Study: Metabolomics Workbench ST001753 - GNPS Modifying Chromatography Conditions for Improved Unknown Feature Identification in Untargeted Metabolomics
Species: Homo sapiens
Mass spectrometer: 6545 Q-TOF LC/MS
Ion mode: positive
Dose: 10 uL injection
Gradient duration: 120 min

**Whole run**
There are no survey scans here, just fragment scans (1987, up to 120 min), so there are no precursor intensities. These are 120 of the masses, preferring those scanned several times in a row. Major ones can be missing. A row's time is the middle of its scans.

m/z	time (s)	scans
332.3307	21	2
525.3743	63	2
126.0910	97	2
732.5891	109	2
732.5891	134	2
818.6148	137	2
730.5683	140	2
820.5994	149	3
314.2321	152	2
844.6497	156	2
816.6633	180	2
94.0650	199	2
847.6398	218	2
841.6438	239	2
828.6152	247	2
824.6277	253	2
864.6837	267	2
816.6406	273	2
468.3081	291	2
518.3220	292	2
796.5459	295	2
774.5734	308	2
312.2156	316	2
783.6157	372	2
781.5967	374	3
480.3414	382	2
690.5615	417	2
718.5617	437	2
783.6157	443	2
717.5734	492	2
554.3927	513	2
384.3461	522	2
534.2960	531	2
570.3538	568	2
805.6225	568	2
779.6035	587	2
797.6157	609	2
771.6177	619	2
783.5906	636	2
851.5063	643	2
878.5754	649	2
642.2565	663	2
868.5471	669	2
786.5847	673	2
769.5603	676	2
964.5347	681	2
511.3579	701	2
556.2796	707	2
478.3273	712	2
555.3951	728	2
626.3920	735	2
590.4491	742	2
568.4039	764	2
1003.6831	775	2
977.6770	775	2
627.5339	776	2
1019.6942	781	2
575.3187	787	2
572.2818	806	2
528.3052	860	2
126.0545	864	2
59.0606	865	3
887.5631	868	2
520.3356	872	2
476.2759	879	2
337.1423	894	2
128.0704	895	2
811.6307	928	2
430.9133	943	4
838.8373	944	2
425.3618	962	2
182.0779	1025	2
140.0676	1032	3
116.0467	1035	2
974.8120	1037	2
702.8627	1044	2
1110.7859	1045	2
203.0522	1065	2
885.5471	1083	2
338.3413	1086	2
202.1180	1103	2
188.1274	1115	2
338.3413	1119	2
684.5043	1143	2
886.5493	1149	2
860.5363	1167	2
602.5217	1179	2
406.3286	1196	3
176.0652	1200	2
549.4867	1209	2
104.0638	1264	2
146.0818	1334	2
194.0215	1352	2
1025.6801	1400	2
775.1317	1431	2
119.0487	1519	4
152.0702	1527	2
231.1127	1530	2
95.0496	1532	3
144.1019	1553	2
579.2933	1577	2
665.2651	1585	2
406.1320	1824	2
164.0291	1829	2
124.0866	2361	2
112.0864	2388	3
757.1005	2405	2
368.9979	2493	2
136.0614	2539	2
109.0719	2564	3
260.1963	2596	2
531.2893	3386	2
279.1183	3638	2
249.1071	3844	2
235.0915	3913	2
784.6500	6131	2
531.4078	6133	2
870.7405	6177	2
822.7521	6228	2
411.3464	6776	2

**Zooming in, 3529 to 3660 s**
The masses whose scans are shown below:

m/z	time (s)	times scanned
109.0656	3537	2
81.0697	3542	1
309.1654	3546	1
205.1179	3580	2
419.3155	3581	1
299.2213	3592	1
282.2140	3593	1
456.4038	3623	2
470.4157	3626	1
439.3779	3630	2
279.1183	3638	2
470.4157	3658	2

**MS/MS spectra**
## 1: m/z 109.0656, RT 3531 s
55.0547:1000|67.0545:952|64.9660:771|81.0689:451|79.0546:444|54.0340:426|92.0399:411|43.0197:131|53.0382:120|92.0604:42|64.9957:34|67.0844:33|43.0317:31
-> Precursor loses NH3 to 92.0399, CH2O to 79.0546, C2H2O to 67.0545. Low-mass fragments fit 79.0546 C6H7+, 67.0545 C5H7+, 55.0547 C4H7+, 54.0340 C3H4N+, 53.0382 C4H5+.

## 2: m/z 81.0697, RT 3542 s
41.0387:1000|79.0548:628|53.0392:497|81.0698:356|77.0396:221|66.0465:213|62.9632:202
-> Best ion formula, uncertain: C6H9+.
Annotated peaks: 41.0387 = C3H5+; 53.0392 = C4H5+; 81.0698 = C6H9+ precursor

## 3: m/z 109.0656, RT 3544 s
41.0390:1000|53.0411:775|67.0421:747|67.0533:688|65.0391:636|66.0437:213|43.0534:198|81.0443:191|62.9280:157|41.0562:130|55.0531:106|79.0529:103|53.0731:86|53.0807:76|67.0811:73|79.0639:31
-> Low-mass fragments fit 65.0391 C5H5+, 43.0534 C3H7+, 41.0390 C3H5+.

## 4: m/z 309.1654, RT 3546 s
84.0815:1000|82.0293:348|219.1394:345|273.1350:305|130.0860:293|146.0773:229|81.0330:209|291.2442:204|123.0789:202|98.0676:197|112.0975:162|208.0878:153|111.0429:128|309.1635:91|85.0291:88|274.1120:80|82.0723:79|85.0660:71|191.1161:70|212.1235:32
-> Low-mass fragments fit 85.0291 C4H5O2+, 84.0815 C5H10N+, 82.0293 C4H4NO+.

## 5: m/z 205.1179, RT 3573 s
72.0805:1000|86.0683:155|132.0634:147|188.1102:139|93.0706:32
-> Ion C8H17N2O4+, likely [M+H]+ of C8H16N2O4; structure open.
Annotated peaks: 72.0805 = C4H10N+

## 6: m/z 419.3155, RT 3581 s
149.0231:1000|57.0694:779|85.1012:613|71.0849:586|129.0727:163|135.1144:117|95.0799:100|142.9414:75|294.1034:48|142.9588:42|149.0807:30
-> Tentative formulas, best first: C26H43O4+ 0.55. The first would be C26H42O4 as [M+H]+. Assuming C26H43O4+: assigned product ions: 149.0231 C8H5O3+, 85.1012 C6H13+, 71.0849 C5H11+, 57.0694 C4H9+.

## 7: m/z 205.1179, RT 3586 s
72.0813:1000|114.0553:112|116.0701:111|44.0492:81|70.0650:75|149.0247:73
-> Ion C8H17N2O4+, likely [M+H]+ of C8H16N2O4; structure open.
Annotated peaks: 44.0492 = C2H6N+; 70.0650 = C4H8N+; 72.0813 = C4H10N+; 114.0553 = C5H8NO2+; 116.0701 = C5H10NO2+

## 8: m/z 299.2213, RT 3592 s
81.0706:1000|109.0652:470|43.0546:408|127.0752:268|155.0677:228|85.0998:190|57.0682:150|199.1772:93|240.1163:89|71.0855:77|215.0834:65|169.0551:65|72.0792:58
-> Ion C17H31O4+, likely [M+H]+ of C17H30O4; structure open.
Possible structures for C17H30O4 [M+H]+ (probability): 2-(7-methyloctoxycarbonyl)cyclohexane-1-carboxylic acid, CC(C)CCCCCCOC(=O)C1CCCCC1C(=O)O (in silico), p=0.07; Mono-isononyl-cyclohexane-1,2-dicarboxylate, CCCCC(C)CCCOC(=O)C1CCCCC1C(=O)O, p=0.05; not listed, p=0.88
Annotated peaks: 43.0546 = C3H7+; 71.0855 = C5H11+; 81.0706 = C6H9+; 109.0652 = C7H9O+; 127.0752 = C7H11O2+

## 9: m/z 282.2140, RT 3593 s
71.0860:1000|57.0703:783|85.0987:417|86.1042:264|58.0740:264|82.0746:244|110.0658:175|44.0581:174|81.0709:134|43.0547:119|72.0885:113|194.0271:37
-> Best ion formula, uncertain: C17H29O3+. What was isolated is the M+1 isotope of that ion.

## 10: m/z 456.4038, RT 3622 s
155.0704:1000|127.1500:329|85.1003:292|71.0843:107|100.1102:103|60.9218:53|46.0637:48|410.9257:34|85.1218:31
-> Ion C27H54NO4+, likely [M+NH4]+ of C27H50O4; structure open.
Possible structures for C27H50O4 [M+NH4]+ (probability): CC(C)CCCCCCCOC(=O)C1CCCCC1C(=O)OCCCCCCC(C)C (in silico), p=0.14; CCCCOC(=O)C1CCCCC1C(=O)OCCCCCCCCCCCCC(C)C, p=0.09; CCC(C)C(CCCCCCCCCCCC(C)C)OC(=O)C1CCCCC1C(=O)O, p=0.03; not listed, p=0.74
Annotated peaks: 85.1003 = C6H13+; 155.0704 = C8H11O3+

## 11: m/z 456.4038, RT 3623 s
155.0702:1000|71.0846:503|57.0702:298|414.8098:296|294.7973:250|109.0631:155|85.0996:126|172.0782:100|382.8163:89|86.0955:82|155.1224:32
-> Ion C27H54NO4+, likely [M+NH4]+ of C27H50O4; structure open.
Possible structures for C27H50O4 [M+NH4]+ (probability): CC(C)CCCCCCCCOC(=O)C1CCCCC1C(=O)OCCCCCC(C)C, p=0.14; CC(C)CCCCCCCOC(=O)C1CCCCC1C(=O)OCCCCCCC(C)C (in silico), p=0.09; CCCCOC(=O)C1CCCCC1C(=O)OCCCCCCCCCCCCC(C)C, p=0.08; CCCCCC(CCC)COC(=O)C1CCCCC1C(=O)OCCCCCCC(C)C, p=0.03; CCCCC(CC)COC(=O)C1CCCCC1C(=O)OCCCCCCCCC(C)C, p=0.03; not listed, p=0.63
Annotated peaks: 57.0702 = C4H9+; 71.0846 = C5H11+; 155.0702 = C8H11O3+

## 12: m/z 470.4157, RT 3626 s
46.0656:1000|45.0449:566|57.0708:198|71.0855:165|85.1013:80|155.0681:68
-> Low-mass fragments fit 85.1013 C6H13+, 71.0855 C5H11+, 57.0708 C4H9+, 46.0656 C2H8N+.

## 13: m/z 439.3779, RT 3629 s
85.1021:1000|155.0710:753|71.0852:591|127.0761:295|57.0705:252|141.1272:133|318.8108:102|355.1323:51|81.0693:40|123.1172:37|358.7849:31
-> Ion C27H51O4+, likely [M+H]+ of C27H50O4; structure open.
Possible structures for C27H50O4 [M+H]+ (probability): CC(C)CCCCCCCOC(=O)C1CCCCC1C(=O)OCCCCCCC(C)C (in silico), p=0.10; CC(C)CCCCCCCCOC(=O)C1CCCCC1C(=O)OCCCCCC(C)C, p=0.08; CC(C)CCCCCCCCCOC(=O)C1CCCCC1C(=O)OCCCCC(C)C, p=0.07; CC(C)CCCCCCCCCCOC(=O)C1CCCCC1C(=O)OCCCC(C)C, p=0.05; CCCCCCCOC(=O)C1CCCCC1C(=O)OCCCCCCCCCC(C)C, p=0.03; not listed, p=0.67
Annotated peaks: 57.0705 = C4H9+; 71.0852 = C5H11+; 85.1021 = C6H13+; 127.0761 = C7H11O2+; 141.1272 = C9H17O+; 155.0710 = C8H11O3+

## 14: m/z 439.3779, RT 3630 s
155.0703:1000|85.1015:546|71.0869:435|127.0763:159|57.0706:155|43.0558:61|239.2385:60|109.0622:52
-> Ion C27H51O4+, likely [M+H]+ of C27H50O4; structure open. Likely class: Fatty Acyls.
Possible structures for C27H50O4 [M+H]+ (probability): CC(C)CCCCCCCOC(=O)C1CCCCC1C(=O)OCCCCCCC(C)C (in silico), p=0.10; CC(C)CCCCCCCCOC(=O)C1CCCCC1C(=O)OCCCCCC(C)C, p=0.08; CC(C)CCCCCCCCCOC(=O)C1CCCCC1C(=O)OCCCCC(C)C, p=0.07; CC(C)CCCCCCCCCCOC(=O)C1CCCCC1C(=O)OCCCC(C)C, p=0.05; CCCCCCCOC(=O)C1CCCCC1C(=O)OCCCCCCCCCC(C)C, p=0.03; not listed, p=0.67
Annotated peaks: 57.0706 = C4H9+; 85.1015 = C6H13+; 127.0763 = C7H11O2+; 155.0703 = C8H11O3+; 239.2385 = C16H31O+

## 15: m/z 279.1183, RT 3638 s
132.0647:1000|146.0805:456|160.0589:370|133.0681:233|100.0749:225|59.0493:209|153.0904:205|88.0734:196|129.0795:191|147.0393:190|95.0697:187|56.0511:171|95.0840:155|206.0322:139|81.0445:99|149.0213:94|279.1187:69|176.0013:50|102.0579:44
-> Ion C10H19N2O7+, likely [M+H]+ of C10H18N2O7; structure open. Likely class: Carboxylic acids and derivatives.
Possible structures for C10H18N2O7 [M+H]+ (probability): Hydroxyethylethylenediaminetriacetic acid, O=C(O)CN(CCO)CCN(CC(=O)O)CC(=O)O, p=0.47; CC(O)N(CCN(CC(=O)O)CC(=O)O)CC(=O)O, p=0.03; not listed, p=0.50
Annotated peaks: 59.0493 = C3H7O+; 81.0445 = C4H5N2+; 100.0749 = C5H10NO+; 132.0647 = C5H10NO3+; 146.0805 = C6H12NO3+; 147.0393 = C4H7N2O4+; 153.0904 = C9H13O2+; 279.1187 = C10H19N2O7+ precursor

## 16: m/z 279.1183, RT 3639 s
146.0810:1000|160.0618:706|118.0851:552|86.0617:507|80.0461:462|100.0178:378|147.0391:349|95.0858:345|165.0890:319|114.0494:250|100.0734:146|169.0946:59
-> Composition C10H19N2O7+; not identified further. A better scan would help confirm this.

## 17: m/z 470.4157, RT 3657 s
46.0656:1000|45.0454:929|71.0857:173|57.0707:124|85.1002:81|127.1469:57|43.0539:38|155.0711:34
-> Low-mass fragments fit 85.1002 C6H13+, 71.0857 C5H11+, 57.0707 C4H9+, 46.0656 C2H8N+.

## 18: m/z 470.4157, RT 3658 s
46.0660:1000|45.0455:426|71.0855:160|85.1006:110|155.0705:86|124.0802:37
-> Low-mass fragments fit 85.1006 C6H13+, 71.0855 C5H11+, 46.0660 C2H8N+.

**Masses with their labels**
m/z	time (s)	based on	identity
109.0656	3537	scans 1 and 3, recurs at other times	unknown (perhaps background, or a peak's tail)
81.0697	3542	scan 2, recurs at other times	tentatively C6H9+ (perhaps background, or a peak's tail)
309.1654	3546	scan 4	unknown
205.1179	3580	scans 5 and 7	probably C8H16N2O4 [M+H]+
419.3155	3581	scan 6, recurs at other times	unknown (perhaps background, or a peak's tail)
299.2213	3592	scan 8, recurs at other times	probably C17H30O4 [M+H]+ (perhaps background, or a peak's tail)
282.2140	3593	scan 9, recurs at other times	perhaps an isotope peak of C17H29O3+ (perhaps background, or a peak's tail)
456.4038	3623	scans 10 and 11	probably C27H50O4 [M+NH4]+
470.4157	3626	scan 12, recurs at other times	unknown (perhaps background, or a peak's tail)
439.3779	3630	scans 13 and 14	probably C27H50O4 [M+H]+
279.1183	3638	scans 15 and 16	probably C10H18N2O7 [M+H]+
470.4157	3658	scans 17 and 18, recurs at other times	unknown (perhaps background, or a peak's tail)